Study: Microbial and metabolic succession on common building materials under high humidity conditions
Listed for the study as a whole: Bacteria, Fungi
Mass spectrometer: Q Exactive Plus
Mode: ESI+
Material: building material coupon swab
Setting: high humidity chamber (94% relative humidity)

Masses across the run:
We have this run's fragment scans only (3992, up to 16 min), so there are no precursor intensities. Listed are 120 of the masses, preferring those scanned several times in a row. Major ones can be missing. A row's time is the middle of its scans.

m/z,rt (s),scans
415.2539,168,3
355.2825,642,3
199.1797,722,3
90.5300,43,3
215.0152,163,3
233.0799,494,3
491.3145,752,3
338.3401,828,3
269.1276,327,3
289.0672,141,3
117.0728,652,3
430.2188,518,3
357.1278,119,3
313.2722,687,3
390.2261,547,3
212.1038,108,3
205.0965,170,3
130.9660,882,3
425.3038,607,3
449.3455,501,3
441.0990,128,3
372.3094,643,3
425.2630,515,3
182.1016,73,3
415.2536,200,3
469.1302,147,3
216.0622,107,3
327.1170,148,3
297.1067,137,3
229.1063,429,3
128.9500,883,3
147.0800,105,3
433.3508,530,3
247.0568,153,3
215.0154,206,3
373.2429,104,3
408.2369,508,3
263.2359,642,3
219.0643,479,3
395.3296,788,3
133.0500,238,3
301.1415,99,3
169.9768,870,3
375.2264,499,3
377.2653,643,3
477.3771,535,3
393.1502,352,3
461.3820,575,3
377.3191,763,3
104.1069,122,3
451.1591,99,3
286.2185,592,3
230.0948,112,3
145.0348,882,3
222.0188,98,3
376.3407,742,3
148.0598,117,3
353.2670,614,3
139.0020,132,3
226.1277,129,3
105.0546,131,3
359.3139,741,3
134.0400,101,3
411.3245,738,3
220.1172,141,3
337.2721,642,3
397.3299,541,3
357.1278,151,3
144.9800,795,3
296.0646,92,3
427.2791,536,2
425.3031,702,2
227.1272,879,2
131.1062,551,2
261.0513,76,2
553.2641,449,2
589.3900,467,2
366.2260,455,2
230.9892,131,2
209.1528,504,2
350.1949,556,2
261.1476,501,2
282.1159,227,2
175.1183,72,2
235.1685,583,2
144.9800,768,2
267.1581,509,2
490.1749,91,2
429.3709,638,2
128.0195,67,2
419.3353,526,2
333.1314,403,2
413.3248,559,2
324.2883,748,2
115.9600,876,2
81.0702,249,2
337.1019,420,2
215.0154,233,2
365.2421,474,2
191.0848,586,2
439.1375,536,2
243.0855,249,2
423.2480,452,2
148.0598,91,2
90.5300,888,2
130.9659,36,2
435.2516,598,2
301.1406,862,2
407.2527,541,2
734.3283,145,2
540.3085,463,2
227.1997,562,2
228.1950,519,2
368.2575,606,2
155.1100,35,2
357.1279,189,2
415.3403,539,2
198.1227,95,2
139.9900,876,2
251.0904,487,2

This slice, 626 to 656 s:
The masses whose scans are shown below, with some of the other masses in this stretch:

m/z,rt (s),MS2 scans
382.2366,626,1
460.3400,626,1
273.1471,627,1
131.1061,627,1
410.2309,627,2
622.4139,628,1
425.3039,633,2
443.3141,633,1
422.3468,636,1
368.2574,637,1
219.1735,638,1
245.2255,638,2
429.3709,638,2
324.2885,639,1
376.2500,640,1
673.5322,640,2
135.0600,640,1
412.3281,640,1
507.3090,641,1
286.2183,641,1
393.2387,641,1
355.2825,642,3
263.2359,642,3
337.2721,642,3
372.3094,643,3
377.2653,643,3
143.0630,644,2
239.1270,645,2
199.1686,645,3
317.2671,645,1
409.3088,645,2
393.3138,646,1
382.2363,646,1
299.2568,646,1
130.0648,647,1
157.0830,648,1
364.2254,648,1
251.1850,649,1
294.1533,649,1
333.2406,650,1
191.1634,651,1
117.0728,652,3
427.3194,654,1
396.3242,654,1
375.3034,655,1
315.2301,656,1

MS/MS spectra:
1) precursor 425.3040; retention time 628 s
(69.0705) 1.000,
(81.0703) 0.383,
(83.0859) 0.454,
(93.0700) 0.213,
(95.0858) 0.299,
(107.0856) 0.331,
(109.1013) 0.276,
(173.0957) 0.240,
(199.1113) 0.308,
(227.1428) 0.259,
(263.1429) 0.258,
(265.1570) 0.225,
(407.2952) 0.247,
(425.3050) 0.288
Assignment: Tentative composition C28H41O3+. Confidence 0.70.
Assigned peaks: 69.0705 C5H9+ | 81.0703 C6H9+ | 83.0859 C6H11+ | 93.0700 C7H9+ | 95.0858 C7H11+ | 107.0856 C8H11+ | 109.1013 C8H13+ | 173.0957 C12H13O+ | 199.1113 C14H15O+ | 227.1428 C16H19O+ | 407.2952 C28H39O2+ (H2O lost) | 425.3050 precursor

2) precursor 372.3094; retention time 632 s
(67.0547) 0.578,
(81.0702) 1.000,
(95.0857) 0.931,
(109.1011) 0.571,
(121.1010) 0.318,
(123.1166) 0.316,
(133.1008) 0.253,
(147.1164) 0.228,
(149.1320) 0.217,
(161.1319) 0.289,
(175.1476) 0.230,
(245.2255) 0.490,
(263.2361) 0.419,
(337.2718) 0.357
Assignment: Lipid MG 18:2 (C21H38O4, [M+NH4]+), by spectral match. Class: monoacylglycerol.
Assigned peaks: 81.0702 C6H9+ | 95.0857 C7H11+ | 109.1011 C8H13+ | 121.1010 C9H13+ | 123.1166 C9H15+ | 133.1008 C10H13+ | 147.1164 C11H15+ | 149.1320 C11H17+ | 161.1319 C12H17+ | 175.1476 C13H19+ | 245.2255 C18H29+ | 263.2361 C18H31O+

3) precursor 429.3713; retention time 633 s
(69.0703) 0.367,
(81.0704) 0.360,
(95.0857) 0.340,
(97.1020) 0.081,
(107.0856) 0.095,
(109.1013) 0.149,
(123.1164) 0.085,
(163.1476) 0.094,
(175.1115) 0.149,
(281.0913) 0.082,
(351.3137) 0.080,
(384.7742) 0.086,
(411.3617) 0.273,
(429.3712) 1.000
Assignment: Ion formula C29H49O2+; adduct and structure open. Confidence 0.98.
Assigned peaks: 69.0703 C5H9+ | 81.0704 C6H9+ | 95.0857 C7H11+ | 97.1020 C7H13+ | 107.0856 C8H11+ | 109.1013 C8H13+ | 123.1164 C9H15+ | 163.1476 C12H19+ | 175.1115 C12H15O+ | 411.3617 C29H47O+ (H2O lost) | 429.3712 precursor

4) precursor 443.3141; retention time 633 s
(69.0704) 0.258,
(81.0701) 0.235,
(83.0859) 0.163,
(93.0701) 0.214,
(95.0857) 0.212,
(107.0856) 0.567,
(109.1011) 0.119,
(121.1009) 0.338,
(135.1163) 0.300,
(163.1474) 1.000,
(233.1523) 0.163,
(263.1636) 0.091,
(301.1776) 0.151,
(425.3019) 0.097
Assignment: Ion formula C28H43O4+; adduct and structure open. Confidence 1.00.
Assigned peaks: 69.0704 C5H9+ | 81.0701 C6H9+ | 83.0859 C6H11+ | 93.0701 C7H9+ | 95.0857 C7H11+ | 107.0856 C8H11+ | 109.1011 C8H13+ | 121.1009 C9H13+ | 135.1163 C10H15+ | 163.1474 C12H19+ | 263.1636 C16H23O3+

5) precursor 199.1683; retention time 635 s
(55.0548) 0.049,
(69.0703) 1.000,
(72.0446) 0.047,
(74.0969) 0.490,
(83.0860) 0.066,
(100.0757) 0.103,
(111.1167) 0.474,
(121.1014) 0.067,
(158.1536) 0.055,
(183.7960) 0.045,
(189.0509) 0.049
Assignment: Likely formula C12H22O2 ([M+H]+, ion C12H23O2+). Confidence 0.97.
Assigned peaks: 55.0548 C4H7+ | 69.0703 C5H9+ | 83.0860 C6H11+ | 111.1167 C8H15+ (C4H8O2 lost) | 121.1014 C9H13+

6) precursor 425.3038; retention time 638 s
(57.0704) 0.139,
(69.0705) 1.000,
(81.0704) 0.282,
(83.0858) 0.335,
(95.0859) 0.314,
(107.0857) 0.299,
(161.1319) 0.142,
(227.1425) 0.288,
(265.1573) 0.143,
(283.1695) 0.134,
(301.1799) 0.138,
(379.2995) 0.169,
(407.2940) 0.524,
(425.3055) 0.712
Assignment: Ion formula C28H41O3+; adduct and structure open. Confidence 1.00. Likely class: Steroids and steroid derivatives.
Assigned peaks: 57.0704 C4H9+ | 69.0705 C5H9+ | 81.0704 C6H9+ | 83.0858 C6H11+ | 95.0859 C7H11+ | 107.0857 C8H11+ | 161.1319 C12H17+ | 227.1425 C16H19O+ | 265.1573 C19H21O+ | 283.1695 C19H23O2+ | 301.1799 C19H25O3+ | 379.2995 C27H39O+ (CH2O2 lost) | 407.2940 C28H39O2+ (H2O lost) | 425.3055 precursor

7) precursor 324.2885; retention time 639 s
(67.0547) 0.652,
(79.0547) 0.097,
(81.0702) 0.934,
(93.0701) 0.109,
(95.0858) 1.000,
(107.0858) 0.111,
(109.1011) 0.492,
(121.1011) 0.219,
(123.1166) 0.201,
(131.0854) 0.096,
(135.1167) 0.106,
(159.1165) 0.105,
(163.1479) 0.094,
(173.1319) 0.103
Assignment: Ion formula C20H38NO2+; adduct and structure open. Confidence 1.00.
Assigned peaks: 67.0547 C5H7+ | 79.0547 C6H7+ | 81.0702 C6H9+ | 93.0701 C7H9+ | 95.0858 C7H11+ | 107.0858 C8H11+ | 109.1011 C8H13+ | 121.1011 C9H13+ | 123.1166 C9H15+ | 131.0854 C10H11+ | 135.1167 C10H15+ | 159.1165 C12H15+ | 163.1479 C12H19+ | 173.1319 C13H17+

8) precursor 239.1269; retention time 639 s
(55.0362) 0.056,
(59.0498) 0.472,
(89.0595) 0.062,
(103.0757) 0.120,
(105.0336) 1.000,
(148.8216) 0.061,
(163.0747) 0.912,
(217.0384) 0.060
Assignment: Likely formula C13H18O4 ([M+H]+, ion C13H19O4+). Confidence 0.99.
Assigned peaks: 59.0498 C3H7O+ | 89.0595 C4H9O2+ | 103.0757 C5H11O2+ | 105.0336 C7H5O+ | 163.0747 C10H11O2+ (C3H8O2 lost)
Ranked candidates for C13H18O4 [M+H]+: 2-[2-(2-methoxyethoxy)ethoxy]-1-phenylethanone, COCCOCCOCC(=O)c1ccccc1 14% | 1-(2-hydroxypropoxy)propan-2-yl benzoate, CC(O)COCC(C)OC(=O)c1ccccc1 9% | not listed 77%

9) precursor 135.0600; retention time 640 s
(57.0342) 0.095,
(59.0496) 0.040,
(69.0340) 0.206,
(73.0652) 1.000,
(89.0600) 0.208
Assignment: Small ions: 73.0652 C4H9O+, 57.0342 C3H5O+.

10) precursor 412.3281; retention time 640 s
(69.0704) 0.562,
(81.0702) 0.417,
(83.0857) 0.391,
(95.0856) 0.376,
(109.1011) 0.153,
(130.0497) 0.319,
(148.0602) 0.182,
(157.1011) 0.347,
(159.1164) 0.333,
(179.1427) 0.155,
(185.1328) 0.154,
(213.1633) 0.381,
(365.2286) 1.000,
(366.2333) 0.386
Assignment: Small ions: 159.1164 C12H15+, 157.1011 C12H13+, 130.0497 C5H8NO3+, 109.1011 C8H13+, 95.0856 C7H11+, 83.0857 C6H11+, 81.0702 C6H9+, 69.0704 C5H9+.

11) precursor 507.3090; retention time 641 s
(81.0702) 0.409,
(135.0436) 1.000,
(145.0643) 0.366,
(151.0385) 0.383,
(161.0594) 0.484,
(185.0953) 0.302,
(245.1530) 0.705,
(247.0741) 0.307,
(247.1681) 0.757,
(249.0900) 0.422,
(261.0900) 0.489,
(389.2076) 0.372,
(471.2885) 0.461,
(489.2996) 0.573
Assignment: Tentative composition C32H43O5+. Confidence 0.71.
Assigned peaks: 81.0702 C6H9+ | 135.0436 C8H7O2+ | 145.0643 C10H9O+ | 151.0385 C8H7O3+ | 161.0594 C10H9O2+ | 185.0953 C13H13O+ | 245.1530 C16H21O2+ | 247.0741 C17H11O2+ | 247.1681 C16H23O2+ | 249.0900 C17H13O2+ | 261.0900 C18H13O2+ | 471.2885 C32H39O3+ (2 H2O lost) | 489.2996 C32H41O4+ (H2O lost)

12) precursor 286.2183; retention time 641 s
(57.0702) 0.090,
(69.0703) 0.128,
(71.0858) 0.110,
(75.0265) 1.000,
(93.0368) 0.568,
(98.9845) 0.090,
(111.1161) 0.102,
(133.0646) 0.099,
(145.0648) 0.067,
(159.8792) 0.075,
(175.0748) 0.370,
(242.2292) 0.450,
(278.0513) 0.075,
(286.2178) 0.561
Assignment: Mass differences fit CO2 to 242.2292. Small ions: 111.1161 C8H15+, 71.0858 C5H11+, 69.0703 C5H9+, 57.0702 C4H9+.

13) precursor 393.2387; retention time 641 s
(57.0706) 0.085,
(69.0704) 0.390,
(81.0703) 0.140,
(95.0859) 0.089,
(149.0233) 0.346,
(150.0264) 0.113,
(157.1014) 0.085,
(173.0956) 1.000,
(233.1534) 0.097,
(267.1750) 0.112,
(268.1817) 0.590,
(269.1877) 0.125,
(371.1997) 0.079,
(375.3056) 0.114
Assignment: Elutes with scan 2, and together they fit one molecule, C21H38O4, as [M+NH4]+ there and [M+K]+ here. Likely the lipid MG 18:2 (C21H38O4, [M+K]+). This ion alone may not settle the call. Confidence 0.76.
Assigned peaks: 57.0706 C4H9+ | 69.0704 C5H9+ | 81.0703 C6H9+ | 95.0859 C7H11+ | 157.1014 C12H13+ | 173.0956 C12H13O+

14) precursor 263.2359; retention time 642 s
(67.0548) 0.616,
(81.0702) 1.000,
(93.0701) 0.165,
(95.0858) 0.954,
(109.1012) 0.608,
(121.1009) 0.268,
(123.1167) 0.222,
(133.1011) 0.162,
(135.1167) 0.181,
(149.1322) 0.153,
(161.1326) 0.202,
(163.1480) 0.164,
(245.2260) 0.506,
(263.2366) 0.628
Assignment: Ion formula C18H31O+; adduct and structure open. Confidence 1.00. Likely class: Fatty Acyls.
Assigned peaks: 67.0548 C5H7+ | 81.0702 C6H9+ | 93.0701 C7H9+ | 95.0858 C7H11+ | 109.1012 C8H13+ | 121.1009 C9H13+ | 123.1167 C9H15+ | 133.1011 C10H13+ | 135.1167 C10H15+ | 149.1322 C11H17+ | 161.1326 C12H17+ | 163.1480 C12H19+ | 245.2260 C18H29+ (H2O lost) | 263.2366 precursor

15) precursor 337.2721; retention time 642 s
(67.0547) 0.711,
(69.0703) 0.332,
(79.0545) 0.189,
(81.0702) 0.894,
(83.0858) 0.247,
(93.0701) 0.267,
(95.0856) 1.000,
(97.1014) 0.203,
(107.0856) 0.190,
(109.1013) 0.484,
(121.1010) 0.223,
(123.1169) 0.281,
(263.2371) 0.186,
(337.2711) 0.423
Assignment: Appears at about the same time as scan 2, and the two masses fit one molecule, C21H38O4, as [M+NH4]+ there and [M+H-H2O]+ here. That would make the ion C21H37O3+.
Assigned peaks: 67.0547 C5H7+ | 69.0703 C5H9+ | 79.0545 C6H7+ | 81.0702 C6H9+ | 83.0858 C6H11+ | 93.0701 C7H9+ | 95.0856 C7H11+ | 97.1014 C7H13+ | 107.0856 C8H11+ | 109.1013 C8H13+ | 121.1010 C9H13+ | 123.1169 C9H15+ | 263.2371 C18H31O+ (C3H6O2 lost) | 337.2711 precursor

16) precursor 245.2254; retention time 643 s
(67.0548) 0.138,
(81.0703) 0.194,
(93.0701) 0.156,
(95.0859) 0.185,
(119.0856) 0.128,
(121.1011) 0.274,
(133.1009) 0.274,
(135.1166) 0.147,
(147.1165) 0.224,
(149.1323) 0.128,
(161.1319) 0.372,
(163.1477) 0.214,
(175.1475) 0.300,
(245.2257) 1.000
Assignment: Ion formula C18H29+; adduct and structure open. Confidence 1.00.
Assigned peaks: 67.0548 C5H7+ | 81.0703 C6H9+ | 93.0701 C7H9+ | 95.0859 C7H11+ | 119.0856 C9H11+ | 121.1011 C9H13+ | 133.1009 C10H13+ | 135.1166 C10H15+ | 147.1165 C11H15+ (C7H14 lost) | 149.1323 C11H17+ (C7H12 lost) | 161.1319 C12H17+ (C6H12 lost) | 163.1477 C12H19+ (C6H10 lost) | 175.1475 C13H19+ (C5H10 lost) | 245.2257 precursor

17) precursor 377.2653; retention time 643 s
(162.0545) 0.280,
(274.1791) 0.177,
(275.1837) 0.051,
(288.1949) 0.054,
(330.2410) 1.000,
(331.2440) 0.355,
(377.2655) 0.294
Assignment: Elutes with scan 2, and the two masses fit one molecule, C21H38O4, as [M+NH4]+ there and [M+Na]+ here. That would make the ion C21H38NaO4+.

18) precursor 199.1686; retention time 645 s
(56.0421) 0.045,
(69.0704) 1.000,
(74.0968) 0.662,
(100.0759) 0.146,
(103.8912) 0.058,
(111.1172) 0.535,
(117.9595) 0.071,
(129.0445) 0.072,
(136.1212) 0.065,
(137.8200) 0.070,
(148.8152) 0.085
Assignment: Likely formula C12H22O2 ([M+H]+, ion C12H23O2+). Confidence 0.95.
Assigned peaks: 69.0704 C5H9+ | 111.1172 C8H15+ (C4H8O2 lost)

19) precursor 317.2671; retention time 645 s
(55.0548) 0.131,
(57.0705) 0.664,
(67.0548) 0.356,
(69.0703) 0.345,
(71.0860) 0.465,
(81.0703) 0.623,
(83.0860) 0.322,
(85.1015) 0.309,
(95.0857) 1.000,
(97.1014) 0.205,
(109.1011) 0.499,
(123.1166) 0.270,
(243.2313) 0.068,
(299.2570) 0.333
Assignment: A weak lead: MG 15:0, C18H36O4, [M+H]+. Confidence 0.67.
Assigned peaks: 55.0548 C4H7+ | 57.0705 C4H9+ | 67.0548 C5H7+ | 69.0703 C5H9+ | 71.0860 C5H11+ | 81.0703 C6H9+ | 83.0860 C6H11+ | 85.1015 C6H13+ | 95.0857 C7H11+ | 97.1014 C7H13+ | 109.1011 C8H13+ | 123.1166 C9H15+ | 243.2313 C15H31O2+ (C3H6O2 lost) | 299.2570 C18H35O3+ (H2O lost)

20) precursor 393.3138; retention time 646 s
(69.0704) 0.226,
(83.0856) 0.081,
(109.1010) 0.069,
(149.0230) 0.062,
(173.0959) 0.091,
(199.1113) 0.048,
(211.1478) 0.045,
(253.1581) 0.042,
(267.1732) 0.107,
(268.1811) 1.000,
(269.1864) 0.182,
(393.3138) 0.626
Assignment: Ion formula C28H41O+; adduct and structure open. Confidence 0.95.
Assigned peaks: 69.0704 C5H9+ | 83.0856 C6H11+ | 109.1010 C8H13+ | 173.0959 C12H13O+ | 199.1113 C14H15O+ | 211.1478 C16H19+ | 253.1581 C18H21O+ | 267.1732 C19H23O+ | 268.1811 C19H24O+• | 393.3138 precursor

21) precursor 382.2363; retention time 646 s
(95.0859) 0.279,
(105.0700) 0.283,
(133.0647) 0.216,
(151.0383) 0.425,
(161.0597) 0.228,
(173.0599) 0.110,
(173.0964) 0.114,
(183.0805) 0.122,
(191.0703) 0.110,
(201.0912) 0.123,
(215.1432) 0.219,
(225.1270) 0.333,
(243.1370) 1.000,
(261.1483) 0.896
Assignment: Tentative composition C24H32NO3+. Confidence 0.80.
Assigned peaks: 95.0859 C7H11+ | 105.0700 C8H9+ | 133.0647 C9H9O+ | 151.0383 C8H7O3+ | 161.0597 C10H9O2+ | 173.0599 C11H9O2+ | 173.0964 C12H13O+ | 183.0805 C13H11O+ | 191.0703 C11H11O3+ | 201.0912 C13H13O2+ | 215.1432 C15H19O+ | 225.1270 C16H17O+ | 243.1370 C16H19O2+ | 261.1483 C16H21O3+

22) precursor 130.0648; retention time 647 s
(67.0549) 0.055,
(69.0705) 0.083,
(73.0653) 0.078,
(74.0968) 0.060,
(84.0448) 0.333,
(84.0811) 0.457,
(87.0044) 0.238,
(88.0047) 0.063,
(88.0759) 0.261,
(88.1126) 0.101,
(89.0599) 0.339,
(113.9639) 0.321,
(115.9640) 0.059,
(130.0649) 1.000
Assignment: Small ions: 73.0653 C4H9O+, 69.0705 C5H9+, 67.0549 C5H7+.

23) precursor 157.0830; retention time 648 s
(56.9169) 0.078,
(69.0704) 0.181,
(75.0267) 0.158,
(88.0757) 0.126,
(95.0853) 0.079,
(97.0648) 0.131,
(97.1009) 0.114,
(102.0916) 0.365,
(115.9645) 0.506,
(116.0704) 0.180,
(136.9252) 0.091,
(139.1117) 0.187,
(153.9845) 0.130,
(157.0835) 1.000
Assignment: Tentative composition C6H14NaO3+. This ion alone may not settle the call. Some main peaks are unassigned, so the spectrum may be mixed.

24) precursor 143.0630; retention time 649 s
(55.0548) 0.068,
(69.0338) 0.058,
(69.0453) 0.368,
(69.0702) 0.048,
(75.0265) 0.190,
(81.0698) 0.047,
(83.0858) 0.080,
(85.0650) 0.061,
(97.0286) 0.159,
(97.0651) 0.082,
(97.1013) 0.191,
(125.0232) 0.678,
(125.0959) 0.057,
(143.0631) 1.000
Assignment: Tentative composition C6H11N2S+. This scan alone may not settle the call.

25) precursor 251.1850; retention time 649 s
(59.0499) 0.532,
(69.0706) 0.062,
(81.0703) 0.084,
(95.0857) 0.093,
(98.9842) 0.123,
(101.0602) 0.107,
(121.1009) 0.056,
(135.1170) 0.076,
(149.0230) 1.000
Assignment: Small ions: 135.1170 C10H15+, 95.0857 C7H11+, 81.0703 C6H9+.

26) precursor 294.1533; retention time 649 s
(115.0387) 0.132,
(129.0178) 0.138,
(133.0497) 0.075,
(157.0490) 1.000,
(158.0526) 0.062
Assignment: Likely Triethyl citrate, CCOC(=O)CC(O)(CC(=O)OCC)C(=O)OCC (C12H20O7, [M+NH4]+). Confidence 0.88. Likely class: Carboxylic acids and derivatives.
Assigned peaks: 115.0387 C5H7O3+ | 129.0178 C5H5O4+ | 133.0497 C5H9O4+ | 157.0490 C7H9O4+
Ranked candidates for C12H20O7 [M+NH4]+: Triethyl citrate, CCOC(=O)CC(O)(CC(=O)OCC)C(=O)OCC 88% | not listed 12%

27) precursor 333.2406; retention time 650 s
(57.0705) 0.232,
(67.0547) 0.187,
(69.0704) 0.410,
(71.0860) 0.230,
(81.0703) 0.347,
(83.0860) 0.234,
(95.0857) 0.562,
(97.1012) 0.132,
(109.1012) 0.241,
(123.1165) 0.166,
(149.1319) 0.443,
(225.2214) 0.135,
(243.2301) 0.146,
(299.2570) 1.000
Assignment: Tentative composition C21H33O3+. Confidence 0.81.
Assigned peaks: 57.0705 C4H9+ | 67.0547 C5H7+ | 69.0704 C5H9+ | 71.0860 C5H11+ | 81.0703 C6H9+ | 83.0860 C6H11+ | 95.0857 C7H11+ | 97.1012 C7H13+ | 109.1012 C8H13+ | 123.1165 C9H15+ | 149.1319 C11H17+ | 225.2214 C15H29O+

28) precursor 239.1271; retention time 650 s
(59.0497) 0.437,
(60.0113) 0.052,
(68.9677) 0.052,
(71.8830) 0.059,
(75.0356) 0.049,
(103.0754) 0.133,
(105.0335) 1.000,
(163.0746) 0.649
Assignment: Likely formula C13H18O4 ([M+H]+, ion C13H19O4+). Confidence 0.98.
Assigned peaks: 59.0497 C3H7O+ | 103.0754 C5H11O2+ | 105.0335 C7H5O+ | 163.0746 C10H11O2+ (C3H8O2 lost)
Ranked candidates for C13H18O4 [M+H]+: 2-[2-(2-methoxyethoxy)ethoxy]-1-phenylethanone, COCCOCCOCC(=O)c1ccccc1 14% | 1-(2-hydroxypropoxy)propan-2-yl benzoate, CC(O)COCC(C)OC(=O)c1ccccc1 9% | not listed 77%

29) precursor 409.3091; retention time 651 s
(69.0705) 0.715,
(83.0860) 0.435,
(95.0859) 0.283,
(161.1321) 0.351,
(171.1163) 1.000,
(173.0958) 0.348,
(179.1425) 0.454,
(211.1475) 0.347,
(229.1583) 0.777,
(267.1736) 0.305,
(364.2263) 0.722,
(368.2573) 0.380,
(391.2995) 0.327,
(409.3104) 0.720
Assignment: Ion formula C28H41O2+; adduct and structure open. This scan alone may not settle the call. Confidence 0.94.
Assigned peaks: 69.0705 C5H9+ | 83.0860 C6H11+ | 95.0859 C7H11+ | 161.1321 C12H17+ | 171.1163 C13H15+ | 173.0958 C12H13O+ | 179.1425 C12H19O+ | 211.1475 C16H19+ | 229.1583 C16H21O+ | 267.1736 C19H23O+ | 391.2995 C28H39O+ (H2O lost) | 409.3104 precursor

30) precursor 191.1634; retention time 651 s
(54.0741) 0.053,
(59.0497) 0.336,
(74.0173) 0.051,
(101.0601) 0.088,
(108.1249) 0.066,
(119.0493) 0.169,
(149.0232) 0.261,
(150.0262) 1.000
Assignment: Tentative composition C10H23O3+. Some main peaks are unassigned, so the spectrum may be mixed.

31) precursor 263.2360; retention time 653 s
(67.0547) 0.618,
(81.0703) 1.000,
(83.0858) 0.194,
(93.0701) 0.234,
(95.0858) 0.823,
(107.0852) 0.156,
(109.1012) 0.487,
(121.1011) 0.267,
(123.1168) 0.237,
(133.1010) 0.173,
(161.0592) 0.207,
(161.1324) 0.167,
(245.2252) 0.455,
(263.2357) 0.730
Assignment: Ion formula C18H31O+; adduct and structure open. Confidence 1.00.
Assigned peaks: 67.0547 C5H7+ | 81.0703 C6H9+ | 83.0858 C6H11+ | 93.0701 C7H9+ | 95.0858 C7H11+ | 107.0852 C8H11+ | 109.1012 C8H13+ | 121.1011 C9H13+ | 123.1168 C9H15+ | 133.1010 C10H13+ | 161.1324 C12H17+ | 245.2252 C18H29+ (H2O lost) | 263.2357 precursor

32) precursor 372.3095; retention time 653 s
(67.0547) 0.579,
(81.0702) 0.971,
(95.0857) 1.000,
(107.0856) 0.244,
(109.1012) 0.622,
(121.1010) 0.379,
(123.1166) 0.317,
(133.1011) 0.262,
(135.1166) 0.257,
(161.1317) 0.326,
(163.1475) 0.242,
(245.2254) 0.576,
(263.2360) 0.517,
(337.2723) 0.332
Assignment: [M+NH4]+ of MG 18:2, C21H38O4; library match, given at the level the spectrum supports. The chain is known only by its carbons and double bonds. Compound class: monoacylglycerol.
Assigned peaks: 81.0702 C6H9+ | 95.0857 C7H11+ | 107.0856 C8H11+ | 109.1012 C8H13+ | 121.1010 C9H13+ | 123.1166 C9H15+ | 133.1011 C10H13+ | 135.1166 C10H15+ | 161.1317 C12H17+ | 163.1475 C12H19+ | 245.2254 C18H29+ | 263.2360 C18H31O+ | 337.2723 C21H37O3+ (H2O + NH3 lost)

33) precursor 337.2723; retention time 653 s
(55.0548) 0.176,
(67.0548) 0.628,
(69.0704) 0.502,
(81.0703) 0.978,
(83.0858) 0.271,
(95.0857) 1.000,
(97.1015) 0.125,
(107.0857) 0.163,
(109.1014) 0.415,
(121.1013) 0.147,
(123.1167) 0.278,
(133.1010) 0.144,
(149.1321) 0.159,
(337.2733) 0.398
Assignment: This mass peaks at the same time as that of scan 2, and the two masses fit one molecule, C21H38O4, as [M+NH4]+ there and [M+H-H2O]+ here. That would make the ion C21H37O3+.
Assigned peaks: 55.0548 C4H7+ | 67.0548 C5H7+ | 69.0704 C5H9+ | 81.0703 C6H9+ | 83.0858 C6H11+ | 95.0857 C7H11+ | 97.1015 C7H13+ | 107.0857 C8H11+ | 109.1014 C8H13+ | 121.1013 C9H13+ | 123.1167 C9H15+ | 133.1010 C10H13+ | 149.1321 C11H17+ | 337.2733 precursor

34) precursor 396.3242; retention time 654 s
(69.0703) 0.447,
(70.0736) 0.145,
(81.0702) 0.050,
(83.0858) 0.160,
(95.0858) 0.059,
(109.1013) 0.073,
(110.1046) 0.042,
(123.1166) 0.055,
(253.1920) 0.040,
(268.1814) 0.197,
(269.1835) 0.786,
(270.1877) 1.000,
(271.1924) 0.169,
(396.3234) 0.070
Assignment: Small ions: 123.1166 C9H15+, 109.1013 C8H13+, 95.0858 C7H11+, 83.0858 C6H11+, 81.0702 C6H9+, 69.0703 C5H9+.

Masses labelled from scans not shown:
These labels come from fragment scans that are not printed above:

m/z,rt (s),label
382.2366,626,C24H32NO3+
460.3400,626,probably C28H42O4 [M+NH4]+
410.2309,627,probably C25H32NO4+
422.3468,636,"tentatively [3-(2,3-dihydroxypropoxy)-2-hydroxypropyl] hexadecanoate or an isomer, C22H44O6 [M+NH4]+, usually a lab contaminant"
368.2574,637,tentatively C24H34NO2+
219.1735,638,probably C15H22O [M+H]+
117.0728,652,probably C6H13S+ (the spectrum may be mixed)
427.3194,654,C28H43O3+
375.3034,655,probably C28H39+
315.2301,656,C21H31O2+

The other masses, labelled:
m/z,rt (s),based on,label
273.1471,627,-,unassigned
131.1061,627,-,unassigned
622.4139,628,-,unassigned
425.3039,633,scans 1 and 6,tentatively C28H41O3+
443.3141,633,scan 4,C28H43O4+
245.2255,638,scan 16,C18H29+
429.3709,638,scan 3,C29H49O2+
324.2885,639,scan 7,C20H38NO2+
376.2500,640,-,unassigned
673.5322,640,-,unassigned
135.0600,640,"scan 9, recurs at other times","unassigned (perhaps background, or a peak's tail)"
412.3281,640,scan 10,unassigned
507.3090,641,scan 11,tentatively C32H43O5+
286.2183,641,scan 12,unassigned
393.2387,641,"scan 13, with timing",probably [M+K]+ of the molecule that gives 372.3094 (putatively MG 18:2)
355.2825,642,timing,probably [M+H]+ of the molecule that gives 372.3094 (putatively MG 18:2)
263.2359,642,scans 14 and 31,C18H31O+
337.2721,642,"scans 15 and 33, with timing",probably [M+H-H2O]+ of the molecule that gives 372.3094 (putatively MG 18:2)
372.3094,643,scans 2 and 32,"putatively MG 18:2, C21H38O4 [M+NH4]+"
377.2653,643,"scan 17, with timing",probably [M+Na]+ of the molecule that gives 372.3094 (putatively MG 18:2)
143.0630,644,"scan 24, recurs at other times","tentatively C6H11N2S+ (perhaps background, or a peak's tail)"
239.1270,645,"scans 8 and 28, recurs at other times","probably C13H18O4 [M+H]+ (perhaps background, or a peak's tail)"
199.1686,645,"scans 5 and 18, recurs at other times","probably C12H22O2 [M+H]+ (perhaps background, or a peak's tail)"
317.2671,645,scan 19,"tentatively MG 15:0, C18H36O4 [M+H]+"
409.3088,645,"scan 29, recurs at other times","probably C28H41O2+ (perhaps background, or a peak's tail)"
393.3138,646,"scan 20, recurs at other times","C28H41O+ (perhaps background, or a peak's tail)"
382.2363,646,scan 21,tentatively C24H32NO3+
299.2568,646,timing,probably [M+H-H2O]+ of the molecule that gives 317.2671 (tentatively MG 15:0)
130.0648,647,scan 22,unassigned
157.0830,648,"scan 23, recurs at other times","tentatively C6H14NaO3+ (the spectrum may be mixed) (perhaps background, or a peak's tail)"
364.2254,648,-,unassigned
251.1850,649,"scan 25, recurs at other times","unassigned (perhaps background, or a peak's tail)"
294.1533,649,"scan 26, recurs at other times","likely Triethyl citrate, C12H20O7 [M+NH4]+, usually a lab contaminant (perhaps background, or a peak's tail)"
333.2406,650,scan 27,tentatively C21H33O3+
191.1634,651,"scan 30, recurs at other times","tentatively C10H23O3+ (the spectrum may be mixed) (perhaps background, or a peak's tail)"
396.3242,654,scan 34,unassigned

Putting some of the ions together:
- At 643 s, 5 masses probably come from one molecule, putatively MG 18:2 (C21H38O4): 372.3094 [M+NH4]+, 355.2825 [M+H]+, 377.2653 [M+Na]+, 393.2387 [M+K]+ and 337.2721 [M+H-H2O]+.
- At 645 s, 2 masses probably come from one molecule, tentatively MG 15:0 (C18H36O4): 317.2671 [M+H]+ and 299.2568 [M+H-H2O]+.